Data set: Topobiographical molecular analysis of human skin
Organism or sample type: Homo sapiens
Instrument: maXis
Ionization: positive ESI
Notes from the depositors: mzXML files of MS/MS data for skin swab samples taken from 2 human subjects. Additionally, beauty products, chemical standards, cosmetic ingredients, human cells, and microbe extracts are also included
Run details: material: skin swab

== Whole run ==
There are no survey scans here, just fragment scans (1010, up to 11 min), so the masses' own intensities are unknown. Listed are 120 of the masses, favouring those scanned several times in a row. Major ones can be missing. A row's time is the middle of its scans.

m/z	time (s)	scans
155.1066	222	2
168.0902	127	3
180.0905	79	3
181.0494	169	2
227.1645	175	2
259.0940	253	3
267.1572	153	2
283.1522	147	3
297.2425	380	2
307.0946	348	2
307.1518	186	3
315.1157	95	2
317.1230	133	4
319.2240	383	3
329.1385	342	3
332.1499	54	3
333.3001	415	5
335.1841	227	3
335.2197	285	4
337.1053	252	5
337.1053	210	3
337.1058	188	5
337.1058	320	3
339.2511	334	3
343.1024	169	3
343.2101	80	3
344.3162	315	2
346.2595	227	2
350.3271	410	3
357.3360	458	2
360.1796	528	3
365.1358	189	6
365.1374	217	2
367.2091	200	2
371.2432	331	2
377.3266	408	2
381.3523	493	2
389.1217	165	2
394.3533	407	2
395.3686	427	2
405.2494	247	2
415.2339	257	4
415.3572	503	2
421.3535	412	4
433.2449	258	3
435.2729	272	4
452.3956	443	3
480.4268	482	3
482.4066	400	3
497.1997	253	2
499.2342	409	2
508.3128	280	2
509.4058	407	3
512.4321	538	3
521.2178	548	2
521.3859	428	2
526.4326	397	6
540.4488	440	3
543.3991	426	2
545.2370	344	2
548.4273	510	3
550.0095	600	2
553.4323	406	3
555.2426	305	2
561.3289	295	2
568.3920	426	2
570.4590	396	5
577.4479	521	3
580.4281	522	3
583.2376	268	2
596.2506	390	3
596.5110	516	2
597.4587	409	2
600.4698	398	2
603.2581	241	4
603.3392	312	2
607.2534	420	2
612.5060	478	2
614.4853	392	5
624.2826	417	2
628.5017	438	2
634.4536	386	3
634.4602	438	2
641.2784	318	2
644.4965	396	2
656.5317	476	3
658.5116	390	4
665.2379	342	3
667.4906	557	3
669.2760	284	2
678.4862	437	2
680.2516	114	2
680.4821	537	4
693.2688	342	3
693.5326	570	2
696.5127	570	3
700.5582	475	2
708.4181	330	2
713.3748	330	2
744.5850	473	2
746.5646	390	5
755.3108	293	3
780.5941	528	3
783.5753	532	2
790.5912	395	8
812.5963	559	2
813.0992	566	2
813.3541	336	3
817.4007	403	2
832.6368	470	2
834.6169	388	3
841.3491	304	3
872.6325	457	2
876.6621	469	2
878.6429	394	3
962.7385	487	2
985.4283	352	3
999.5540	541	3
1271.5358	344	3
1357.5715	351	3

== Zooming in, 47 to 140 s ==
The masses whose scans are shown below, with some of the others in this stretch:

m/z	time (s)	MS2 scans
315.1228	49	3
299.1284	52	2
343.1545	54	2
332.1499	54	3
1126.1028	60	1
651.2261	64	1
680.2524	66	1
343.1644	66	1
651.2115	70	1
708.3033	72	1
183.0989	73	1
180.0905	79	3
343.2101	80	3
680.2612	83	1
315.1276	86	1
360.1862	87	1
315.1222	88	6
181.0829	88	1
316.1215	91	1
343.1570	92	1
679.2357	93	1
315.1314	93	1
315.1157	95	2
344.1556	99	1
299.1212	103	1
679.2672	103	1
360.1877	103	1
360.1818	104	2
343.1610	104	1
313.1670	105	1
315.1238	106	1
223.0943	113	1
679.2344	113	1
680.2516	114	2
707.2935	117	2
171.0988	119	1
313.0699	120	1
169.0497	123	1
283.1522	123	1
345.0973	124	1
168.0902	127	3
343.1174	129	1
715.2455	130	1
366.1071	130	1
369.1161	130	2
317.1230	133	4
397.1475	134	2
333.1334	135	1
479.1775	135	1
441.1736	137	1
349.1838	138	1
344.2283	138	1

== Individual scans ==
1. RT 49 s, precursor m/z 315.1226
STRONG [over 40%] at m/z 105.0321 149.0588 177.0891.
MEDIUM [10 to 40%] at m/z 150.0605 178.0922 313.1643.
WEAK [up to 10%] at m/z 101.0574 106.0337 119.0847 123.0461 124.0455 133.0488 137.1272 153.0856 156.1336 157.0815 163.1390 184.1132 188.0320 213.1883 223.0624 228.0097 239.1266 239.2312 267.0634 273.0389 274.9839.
Likely Diethylene glycol dibenzoate, O=C(OCCOCCOC(=O)c1ccccc1)c1ccccc1 (C18H18O5, [M+H]+). Estimated probability 0.79.
Peak assignments:
- 101.0574 = C5H9O2+
- 105.0321 = C7H5O+ benzoyl
- 119.0847 = C9H11+
- 133.0488 = C5H9O4+
- 149.0588 = C9H9O2+ (piece *CCOC(=O)c1ccccc1)
- 177.0891 = C11H13O2+
Candidates for C18H18O5 [M+H]+, with the chance of each:
- Diethylene glycol dibenzoate, O=C(OCCOCCOC(=O)c1ccccc1)c1ccccc1: 0.79
- something else: 0.21

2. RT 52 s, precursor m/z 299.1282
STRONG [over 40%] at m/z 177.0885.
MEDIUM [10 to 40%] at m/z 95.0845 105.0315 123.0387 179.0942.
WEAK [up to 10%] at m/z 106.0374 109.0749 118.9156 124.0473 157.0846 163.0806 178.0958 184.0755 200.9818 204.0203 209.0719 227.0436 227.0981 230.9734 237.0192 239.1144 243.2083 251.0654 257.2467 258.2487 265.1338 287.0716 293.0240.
Likely formula C18H18O4 ([M+H]+, ion C18H19O4+). A better scan would help confirm this. Estimated probability 0.89.
Peak assignments:
- 95.0845 = C7H11+
- 105.0315 = C7H5O+
- 157.0846 = C8H13O3+
- 177.0885 = C11H13O2+
Candidates for C18H18O4 [M+H]+, with the chance of each:
- 4-benzoyloxybutyl benzoate, O=C(OCCCCOC(=O)c1ccccc1)c1ccccc1: 0.14
- 3-benzoyloxybutyl benzoate, CC(CCOC(=O)c1ccccc1)OC(=O)c1ccccc1: 0.07
- 3-benzoyloxybutan-2-yl benzoate, CC(OC(=O)c1ccccc1)C(C)OC(=O)c1ccccc1: 0.04
- 2-benzoyloxybutyl benzoate, CCC(COC(=O)c1ccccc1)OC(=O)c1ccccc1: 0.04
- something else: 0.71

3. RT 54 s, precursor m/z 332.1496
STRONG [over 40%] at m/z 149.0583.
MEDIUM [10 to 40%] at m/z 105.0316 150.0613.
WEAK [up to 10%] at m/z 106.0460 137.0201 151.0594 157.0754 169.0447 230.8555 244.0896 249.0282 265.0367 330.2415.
[M+NH4]+ of C18H18O5; best candidate, uncertain: Diethylene glycol dibenzoate, O=C(OCCOCCOC(=O)c1ccccc1)c1ccccc1. Estimated probability 0.52. Likely class: Benzene and substituted derivatives.
Peak assignments:
- 105.0316 = C7H5O+
- 149.0583 = C9H9O2+
Candidates for C18H18O5 [M+NH4]+, with the chance of each:
- Diethylene glycol dibenzoate, O=C(OCCOCCOC(=O)c1ccccc1)c1ccccc1: 0.52
- something else: 0.48

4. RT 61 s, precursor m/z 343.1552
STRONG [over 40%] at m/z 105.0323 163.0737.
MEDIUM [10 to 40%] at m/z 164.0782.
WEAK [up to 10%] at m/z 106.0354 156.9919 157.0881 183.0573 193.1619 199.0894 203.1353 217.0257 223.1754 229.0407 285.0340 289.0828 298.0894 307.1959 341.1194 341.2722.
Tentatively Di(propylene glycol) dibenzoate, CC(COCC(C)OC(=O)c1ccccc1)OC(=O)c1ccccc1 or a related isomer (C20H22O5, [M+H]+). A better scan would help confirm this. Estimated probability 0.66.
Peak assignments:
- 105.0323 = C7H5O+
- 163.0737 = C10H11O2+
Candidates for C20H22O5 [M+H]+, with the chance of each:
- Di(propylene glycol) dibenzoate, CC(COCC(C)OC(=O)c1ccccc1)OC(=O)c1ccccc1: 0.47
- 2-(2-benzoyloxypropoxy)propyl benzoate, CC(COC(=O)c1ccccc1)OCC(C)OC(=O)c1ccccc1: 0.16
- 3-(3-benzoyloxypropoxy)propyl benzoate, O=C(OCCCOCCCOC(=O)c1ccccc1)c1ccccc1: 0.05
- 2-(1-benzoyloxypropan-2-yloxy)propyl benzoate, CC(COC(=O)c1ccccc1)OC(C)COC(=O)c1ccccc1: 0.05
- something else: 0.27

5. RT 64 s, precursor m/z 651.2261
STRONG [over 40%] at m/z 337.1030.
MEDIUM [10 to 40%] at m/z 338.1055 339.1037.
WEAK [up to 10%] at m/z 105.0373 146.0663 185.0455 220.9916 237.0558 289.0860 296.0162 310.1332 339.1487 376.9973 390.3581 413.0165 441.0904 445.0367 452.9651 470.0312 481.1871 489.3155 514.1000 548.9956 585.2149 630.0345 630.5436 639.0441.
Tentative composition C36H36NaO10+. A better scan would help confirm this. Estimated probability 0.88.
Peak assignments:
- 185.0455 = C8H9O5+
- 481.1871 = C27H29O8+

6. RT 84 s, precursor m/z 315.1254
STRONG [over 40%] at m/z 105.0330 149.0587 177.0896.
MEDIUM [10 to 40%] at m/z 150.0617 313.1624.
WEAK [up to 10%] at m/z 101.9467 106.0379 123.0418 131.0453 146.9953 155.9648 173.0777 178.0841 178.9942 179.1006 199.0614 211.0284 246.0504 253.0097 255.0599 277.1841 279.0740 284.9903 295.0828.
Likely Diethylene glycol dibenzoate, O=C(OCCOCCOC(=O)c1ccccc1)c1ccccc1 (C18H18O5, [M+H]+). Estimated probability 0.72.
Peak assignments:
- 105.0330 = C7H5O+ benzoyl
- 123.0418 = C7H7O2+ (piece *OC(=O)c1ccccc1)
- 149.0587 = C9H9O2+ (piece *CCOC(=O)c1ccccc1)
- 177.0896 = C11H13O2+
Candidates for C18H18O5 [M+H]+, with the chance of each:
- Diethylene glycol dibenzoate, O=C(OCCOCCOC(=O)c1ccccc1)c1ccccc1: 0.72
- something else: 0.28

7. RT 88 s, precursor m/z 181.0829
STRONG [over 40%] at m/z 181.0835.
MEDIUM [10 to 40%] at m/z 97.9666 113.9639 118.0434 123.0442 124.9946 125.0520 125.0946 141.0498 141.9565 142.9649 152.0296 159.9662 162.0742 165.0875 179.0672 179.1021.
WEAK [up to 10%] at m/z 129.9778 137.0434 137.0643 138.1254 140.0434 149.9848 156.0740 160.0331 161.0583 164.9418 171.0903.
Tentative composition C8H14NaO3+. Another ion of the same compound would help confirm this.

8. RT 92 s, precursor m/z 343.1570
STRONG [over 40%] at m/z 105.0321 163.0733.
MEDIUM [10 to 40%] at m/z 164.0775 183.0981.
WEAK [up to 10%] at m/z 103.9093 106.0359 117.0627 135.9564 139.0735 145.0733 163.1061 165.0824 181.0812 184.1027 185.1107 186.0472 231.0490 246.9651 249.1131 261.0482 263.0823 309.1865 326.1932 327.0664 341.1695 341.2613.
[M+H]+ of C20H22O5; best candidate, uncertain: Di(propylene glycol) dibenzoate, CC(COCC(C)OC(=O)c1ccccc1)OC(=O)c1ccccc1. Estimated probability 0.56. Likely class: Benzene and substituted derivatives.
Peak assignments:
- 105.0321 = C7H5O+
- 163.0733 = C10H11O2+
Candidates for C20H22O5 [M+H]+, with the chance of each:
- Di(propylene glycol) dibenzoate, CC(COCC(C)OC(=O)c1ccccc1)OC(=O)c1ccccc1: 0.56
- 2-(2-benzoyloxypropoxy)propyl benzoate, CC(COC(=O)c1ccccc1)OCC(C)OC(=O)c1ccccc1: 0.20
- 3-(3-benzoyloxypropoxy)propyl benzoate, O=C(OCCCOCCCOC(=O)c1ccccc1)c1ccccc1: 0.06
- 2-(1-benzoyloxypropan-2-yloxy)propyl benzoate, CC(COC(=O)c1ccccc1)OC(C)COC(=O)c1ccccc1: 0.06
- something else: 0.12

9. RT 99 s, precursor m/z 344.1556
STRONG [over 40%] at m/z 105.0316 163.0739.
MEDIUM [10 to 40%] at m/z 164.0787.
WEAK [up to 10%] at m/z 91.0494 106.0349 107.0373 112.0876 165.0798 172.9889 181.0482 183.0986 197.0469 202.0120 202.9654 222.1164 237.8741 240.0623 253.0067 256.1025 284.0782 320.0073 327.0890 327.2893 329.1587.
Tentatively Di(propylene glycol) dibenzoate, CC(COCC(C)OC(=O)c1ccccc1)OC(=O)c1ccccc1 or a related isomer (C20H22O5, [M+H]+). What was isolated is the M+1 isotope of that ion. Estimated probability 0.55.

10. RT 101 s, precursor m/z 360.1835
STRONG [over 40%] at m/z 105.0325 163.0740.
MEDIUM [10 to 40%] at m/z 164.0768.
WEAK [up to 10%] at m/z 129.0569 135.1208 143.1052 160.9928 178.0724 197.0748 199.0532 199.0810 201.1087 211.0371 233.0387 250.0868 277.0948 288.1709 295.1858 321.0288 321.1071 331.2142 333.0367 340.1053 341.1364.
[M+NH4]+ of C20H22O5; probably Di(propylene glycol) dibenzoate, CC(COCC(C)OC(=O)c1ccccc1)OC(=O)c1ccccc1 or a near isomer. Estimated probability 0.79.
Peak assignments:
- 105.0325 = C7H5O+
- 163.0740 = C10H11O2+
Candidates for C20H22O5 [M+NH4]+, with the chance of each:
- Di(propylene glycol) dibenzoate, CC(COCC(C)OC(=O)c1ccccc1)OC(=O)c1ccccc1: 0.30
- 2-(2-benzoyloxypropoxy)propyl benzoate, CC(COC(=O)c1ccccc1)OCC(C)OC(=O)c1ccccc1: 0.14
- 2-(1-benzoyloxypropan-2-yloxy)propyl benzoate, CC(COC(=O)c1ccccc1)OC(C)COC(=O)c1ccccc1: 0.06
- 3-(3-benzoyloxypropoxy)propyl benzoate, O=C(OCCCOCCCOC(=O)c1ccccc1)c1ccccc1: 0.04
- something else: 0.46

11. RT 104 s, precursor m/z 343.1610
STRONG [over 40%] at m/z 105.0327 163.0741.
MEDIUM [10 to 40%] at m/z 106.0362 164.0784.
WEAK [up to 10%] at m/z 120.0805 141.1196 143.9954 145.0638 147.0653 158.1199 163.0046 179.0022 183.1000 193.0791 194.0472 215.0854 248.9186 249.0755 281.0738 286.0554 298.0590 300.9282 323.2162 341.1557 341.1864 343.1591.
Tentative composition C19H23N2O4+. A better scan would help confirm this. Estimated probability 0.51.
Peak assignments:
- 105.0327 = C7H5O+
- 120.0805 = C8H10N+
- 145.0638 = C10H9O+
- 147.0653 = C6H11O4+
- 163.0741 = C10H11O2+
- 183.1000 = C10H15O3+
- 215.0854 = C17H11+

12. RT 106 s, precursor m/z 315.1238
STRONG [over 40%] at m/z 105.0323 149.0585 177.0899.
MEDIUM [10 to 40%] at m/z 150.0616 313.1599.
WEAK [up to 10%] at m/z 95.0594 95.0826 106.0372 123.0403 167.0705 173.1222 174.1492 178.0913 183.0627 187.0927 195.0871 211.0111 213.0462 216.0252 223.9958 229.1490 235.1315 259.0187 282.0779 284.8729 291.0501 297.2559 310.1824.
[M+H]+ of C18H18O5; best candidate, uncertain: Diethylene glycol dibenzoate, O=C(OCCOCCOC(=O)c1ccccc1)c1ccccc1. Estimated probability 0.60.
Peak assignments:
- 105.0323 = C7H5O+
- 149.0585 = C9H9O2+
- 177.0899 = C11H13O2+
- 183.0627 = C9H11O4+
Candidates for C18H18O5 [M+H]+, with the chance of each:
- Diethylene glycol dibenzoate, O=C(OCCOCCOC(=O)c1ccccc1)c1ccccc1: 0.60
- something else: 0.40

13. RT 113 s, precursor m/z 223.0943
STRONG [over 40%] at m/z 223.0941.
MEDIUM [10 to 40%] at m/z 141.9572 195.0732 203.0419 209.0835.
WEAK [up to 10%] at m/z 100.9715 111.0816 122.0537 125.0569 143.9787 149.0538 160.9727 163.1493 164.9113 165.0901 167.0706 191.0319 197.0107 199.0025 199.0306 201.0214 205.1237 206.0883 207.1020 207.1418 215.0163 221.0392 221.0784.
Tentative composition C10H16NaO4+. Another ion of the same compound would help confirm this.

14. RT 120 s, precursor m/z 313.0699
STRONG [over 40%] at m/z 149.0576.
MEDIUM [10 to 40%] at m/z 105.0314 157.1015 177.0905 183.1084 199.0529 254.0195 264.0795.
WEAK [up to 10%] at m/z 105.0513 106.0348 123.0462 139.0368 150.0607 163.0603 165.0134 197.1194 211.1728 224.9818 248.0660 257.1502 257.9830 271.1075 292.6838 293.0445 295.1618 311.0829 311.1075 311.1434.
Tentative composition C15H14NaO6+. Another ion of the same compound would help confirm this. Estimated probability 0.83.
Peak assignments:
- 157.1015 = C12H13+
- 165.0134 = C6H6NaO4+
- 177.0905 = C11H13O2+

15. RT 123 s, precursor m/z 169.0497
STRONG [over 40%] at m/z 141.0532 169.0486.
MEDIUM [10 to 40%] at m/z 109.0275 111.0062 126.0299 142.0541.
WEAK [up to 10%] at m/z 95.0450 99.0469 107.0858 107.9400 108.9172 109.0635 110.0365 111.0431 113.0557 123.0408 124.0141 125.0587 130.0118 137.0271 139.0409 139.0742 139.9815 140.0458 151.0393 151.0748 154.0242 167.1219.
[M+H]+ of C8H8O4; best candidate, uncertain: 2,6-Dimethoxyquinone, COC1=CC(=O)C=C(OC)C1=O. Estimated probability 0.69.
Peak assignments:
- 109.0275 = C6H5O2+
- 111.0062 = C5H3O3+
- 111.0431 = C6H7O2+
- 125.0587 = C7H9O2+
- 141.0532 = C7H9O3+
- 151.0393 = C8H7O3+
- 169.0486 = C8H9O4+ precursor
Candidates for C8H8O4 [M+H]+, with the chance of each:
- 2,6-Dimethoxyquinone, COC1=CC(=O)C=C(OC)C1=O: 0.69
- 2,5-Dimethoxy-1,4-benzoquinone, COC1=CC(=O)C(OC)=CC1=O: 0.08
- 3,5-dimethoxycyclohexa-3,5-diene-1,2-dione, COC1=CC(=O)C(=O)C(OC)=C1: 0.03
- 4,5-dimethoxycyclohexa-3,5-diene-1,2-dione, COC1=CC(=O)C(=O)C=C1OC: 0.03
- something else: 0.17

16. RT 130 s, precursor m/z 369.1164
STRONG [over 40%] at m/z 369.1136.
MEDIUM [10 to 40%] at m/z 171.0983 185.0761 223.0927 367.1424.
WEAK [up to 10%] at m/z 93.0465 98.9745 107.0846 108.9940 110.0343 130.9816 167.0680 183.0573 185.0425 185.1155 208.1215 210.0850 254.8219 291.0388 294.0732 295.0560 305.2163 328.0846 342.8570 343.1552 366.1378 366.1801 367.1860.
Tentative composition C15H22NaO9+. Another ion of the same compound would help confirm this.

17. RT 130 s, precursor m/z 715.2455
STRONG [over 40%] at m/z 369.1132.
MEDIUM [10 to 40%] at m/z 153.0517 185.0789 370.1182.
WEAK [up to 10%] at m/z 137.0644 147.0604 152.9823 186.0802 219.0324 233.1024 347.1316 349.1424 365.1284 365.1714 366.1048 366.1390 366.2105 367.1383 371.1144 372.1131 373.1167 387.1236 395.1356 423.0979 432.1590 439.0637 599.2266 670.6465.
Tentative composition C32H43O18+. Estimated probability 0.55.
Peak assignments:
- 185.0789 = C9H13O4+
- 347.1316 = C15H23O9+
- 349.1424 = C22H21O4+
- 367.1383 = C18H23O8+

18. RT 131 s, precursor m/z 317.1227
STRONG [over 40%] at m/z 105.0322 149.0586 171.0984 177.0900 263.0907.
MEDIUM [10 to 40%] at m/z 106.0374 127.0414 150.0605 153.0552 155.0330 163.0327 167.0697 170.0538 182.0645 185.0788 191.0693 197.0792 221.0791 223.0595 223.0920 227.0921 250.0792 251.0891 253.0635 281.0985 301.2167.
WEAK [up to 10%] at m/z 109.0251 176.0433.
Likely formula C14H20O8 ([M+H]+, ion C14H21O8+). A better scan would help confirm this. Estimated probability 0.88.
Peak assignments:
- 105.0322 = C7H5O+
- 149.0586 = C9H9O2+
- 153.0552 = C8H9O3+
- 155.0330 = C7H7O4+
- 167.0697 = C9H11O3+
- 177.0900 = C11H13O2+
- 185.0788 = C9H13O4+
- 191.0693 = C11H11O3+
- 197.0792 = C10H13O4+
- 221.0791 = C12H13O4+
- 223.0595 = C11H11O5+
- 227.0921 = C11H15O5+
- 251.0891 = C13H15O5+
- 263.0907 = C14H15O5+
- 281.0985 = C14H17O6+

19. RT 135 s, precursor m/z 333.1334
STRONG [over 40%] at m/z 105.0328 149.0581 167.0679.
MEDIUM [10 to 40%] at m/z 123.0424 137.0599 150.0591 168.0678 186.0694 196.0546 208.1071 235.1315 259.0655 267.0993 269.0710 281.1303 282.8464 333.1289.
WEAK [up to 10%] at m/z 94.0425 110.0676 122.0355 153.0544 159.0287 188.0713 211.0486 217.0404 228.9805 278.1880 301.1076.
Tentative composition C18H21O6+. A better scan would help confirm this. Estimated probability 0.88.
Peak assignments:
- 105.0328 = C7H5O+
- 123.0424 = C7H7O2+
- 137.0599 = C8H9O2+
- 149.0581 = C9H9O2+
- 153.0544 = C8H9O3+
- 159.0287 = C6H7O5+
- 167.0679 = C9H11O3+
- 235.1315 = C14H19O3+
- 267.0993 = C17H15O3+
- 301.1076 = C17H17O5+
- 333.1289 = C18H21O6+ precursor

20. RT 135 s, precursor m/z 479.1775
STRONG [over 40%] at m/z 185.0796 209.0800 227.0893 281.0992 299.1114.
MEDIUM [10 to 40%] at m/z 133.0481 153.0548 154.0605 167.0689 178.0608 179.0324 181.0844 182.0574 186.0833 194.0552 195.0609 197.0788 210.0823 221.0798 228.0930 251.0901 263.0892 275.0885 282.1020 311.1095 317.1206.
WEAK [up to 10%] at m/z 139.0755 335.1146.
[M+H]+ of C20H30O13; probably Kelampayoside A, COc1cc(OC2OC(COC3OCC(O)(CO)C3O)C(O)C(O)C2O)cc(OC)c1OC or a near isomer. Estimated probability 0.88.
Peak assignments:
- 133.0481 = C5H9O4+
- 139.0755 = C8H11O2+
- 153.0548 = C8H9O3+
- 167.0689 = C9H11O3+
- 179.0324 = C9H7O4+
- 181.0844 = C10H13O3+
- 185.0796 = C9H13O4+
- 197.0788 = C10H13O4+
- 209.0800 = C11H13O4+
- 221.0798 = C12H13O4+
- 227.0893 = C11H15O5+
- 251.0901 = C13H15O5+
- 263.0892 = C14H15O5+
- 281.0992 = C14H17O6+
- 299.1114 = C14H19O7+
- 311.1095 = C15H19O7+
- 317.1206 = C14H21O8+
Candidates for C20H30O13 [M+H]+, with the chance of each:
- Kelampayoside A, COc1cc(OC2OC(COC3OCC(O)(CO)C3O)C(O)C(O)C2O)cc(OC)c1OC: 0.24
- COc1cc(OC2OC(COC3OCC(O)C(O)C3O)C(O)C(O)C2O)cc(OC)c1OC: 0.03
- something else: 0.73

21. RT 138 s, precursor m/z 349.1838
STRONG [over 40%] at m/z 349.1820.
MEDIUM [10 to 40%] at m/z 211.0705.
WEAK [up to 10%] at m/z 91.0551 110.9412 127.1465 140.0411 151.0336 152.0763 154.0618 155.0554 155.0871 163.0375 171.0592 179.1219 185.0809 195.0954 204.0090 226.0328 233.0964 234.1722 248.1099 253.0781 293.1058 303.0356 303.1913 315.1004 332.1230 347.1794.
Tentative composition C14H30NaO8+. Another ion of the same compound would help confirm this.

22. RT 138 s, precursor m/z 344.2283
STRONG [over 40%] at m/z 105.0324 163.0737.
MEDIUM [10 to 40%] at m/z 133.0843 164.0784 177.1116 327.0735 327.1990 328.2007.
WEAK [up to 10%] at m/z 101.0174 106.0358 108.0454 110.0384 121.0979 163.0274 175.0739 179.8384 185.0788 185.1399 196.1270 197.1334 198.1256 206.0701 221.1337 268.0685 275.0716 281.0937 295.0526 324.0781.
Likely heptaethylene glycol, OCCOCCOCCOCCOCCOCCOCCO (C14H30O8, [M+NH4]+). A better scan would help confirm this. Estimated probability 0.83.
Peak assignments:
- 105.0324 = C7H5O+
- 133.0843 = C6H13O3+ (piece *CCOCCOCCO)
- 163.0737 = C10H11O2+
- 175.0739 = C11H11O2+
- 177.1116 = C8H17O4+ (piece *CCOCCOCCOCCO)
- 185.0788 = C9H13O4+
- 327.1990 = C14H31O8+
Candidates for C14H30O8 [M+NH4]+, with the chance of each:
- heptaethylene glycol, OCCOCCOCCOCCOCCOCCOCCO: 0.83
- something else: 0.17

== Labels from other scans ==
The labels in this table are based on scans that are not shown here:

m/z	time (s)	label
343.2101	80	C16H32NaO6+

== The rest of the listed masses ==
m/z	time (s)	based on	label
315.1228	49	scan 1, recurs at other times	likely Diethylene glycol dibenzoate, C18H18O5 [M+H]+, usually a lab contaminant (perhaps background, or a peak's tail)
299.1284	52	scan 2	probably C18H18O4 [M+H]+
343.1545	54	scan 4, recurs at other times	tentatively Di(propylene glycol) dibenzoate or an isomer, C20H22O5 [M+H]+, usually a lab contaminant (perhaps background, or a peak's tail)
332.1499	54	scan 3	tentatively Diethylene glycol dibenzoate, C18H18O5 [M+NH4]+, usually a lab contaminant
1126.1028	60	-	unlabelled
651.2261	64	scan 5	tentatively C36H36NaO10+
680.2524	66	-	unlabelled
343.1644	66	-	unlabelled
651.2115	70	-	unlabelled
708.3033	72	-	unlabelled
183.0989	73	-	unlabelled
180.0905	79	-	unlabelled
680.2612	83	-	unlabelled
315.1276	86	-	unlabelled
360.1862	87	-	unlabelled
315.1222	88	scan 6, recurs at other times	likely Diethylene glycol dibenzoate, C18H18O5 [M+H]+, usually a lab contaminant (perhaps background, or a peak's tail)
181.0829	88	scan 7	tentatively C8H14NaO3+
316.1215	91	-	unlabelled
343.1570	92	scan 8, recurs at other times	tentatively Di(propylene glycol) dibenzoate, C20H22O5 [M+H]+, usually a lab contaminant (perhaps background, or a peak's tail)
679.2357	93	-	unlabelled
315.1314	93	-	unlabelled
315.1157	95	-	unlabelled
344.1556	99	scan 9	perhaps an isotope peak of C20H23O5+
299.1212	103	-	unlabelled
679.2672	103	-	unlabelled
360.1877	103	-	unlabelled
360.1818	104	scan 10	likely Di(propylene glycol) dibenzoate or an isomer, C20H22O5 [M+NH4]+, usually a lab contaminant
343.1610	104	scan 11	tentatively C19H23N2O4+
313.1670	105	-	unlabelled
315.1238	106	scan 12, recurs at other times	tentatively Diethylene glycol dibenzoate, C18H18O5 [M+H]+, usually a lab contaminant (perhaps background, or a peak's tail)
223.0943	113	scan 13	tentatively C10H16NaO4+
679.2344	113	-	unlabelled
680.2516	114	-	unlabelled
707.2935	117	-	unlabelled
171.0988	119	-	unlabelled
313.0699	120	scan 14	tentatively C15H14NaO6+
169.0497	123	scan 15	tentatively 2,6-Dimethoxyquinone, C8H8O4 [M+H]+
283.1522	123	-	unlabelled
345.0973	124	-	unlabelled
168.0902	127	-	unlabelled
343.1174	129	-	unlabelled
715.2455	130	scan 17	tentatively C32H43O18+
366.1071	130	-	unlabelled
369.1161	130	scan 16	tentatively C15H22NaO9+
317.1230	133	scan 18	probably C14H20O8 [M+H]+
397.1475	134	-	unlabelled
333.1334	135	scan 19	tentatively C18H21O6+
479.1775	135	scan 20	likely Kelampayoside A or an isomer, C20H30O13 [M+H]+
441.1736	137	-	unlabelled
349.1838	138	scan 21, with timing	probably [M+Na]+ of the molecule that gives 344.2283 (likely heptaethylene glycol), usually a lab contaminant
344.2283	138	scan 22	likely heptaethylene glycol, C14H30O8 [M+NH4]+, usually a lab contaminant

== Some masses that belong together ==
- At 138 s, 2 masses probably come from one molecule, likely heptaethylene glycol (C14H30O8), usually a lab contaminant: 344.2283 [M+NH4]+ and 349.1838 [M+Na]+.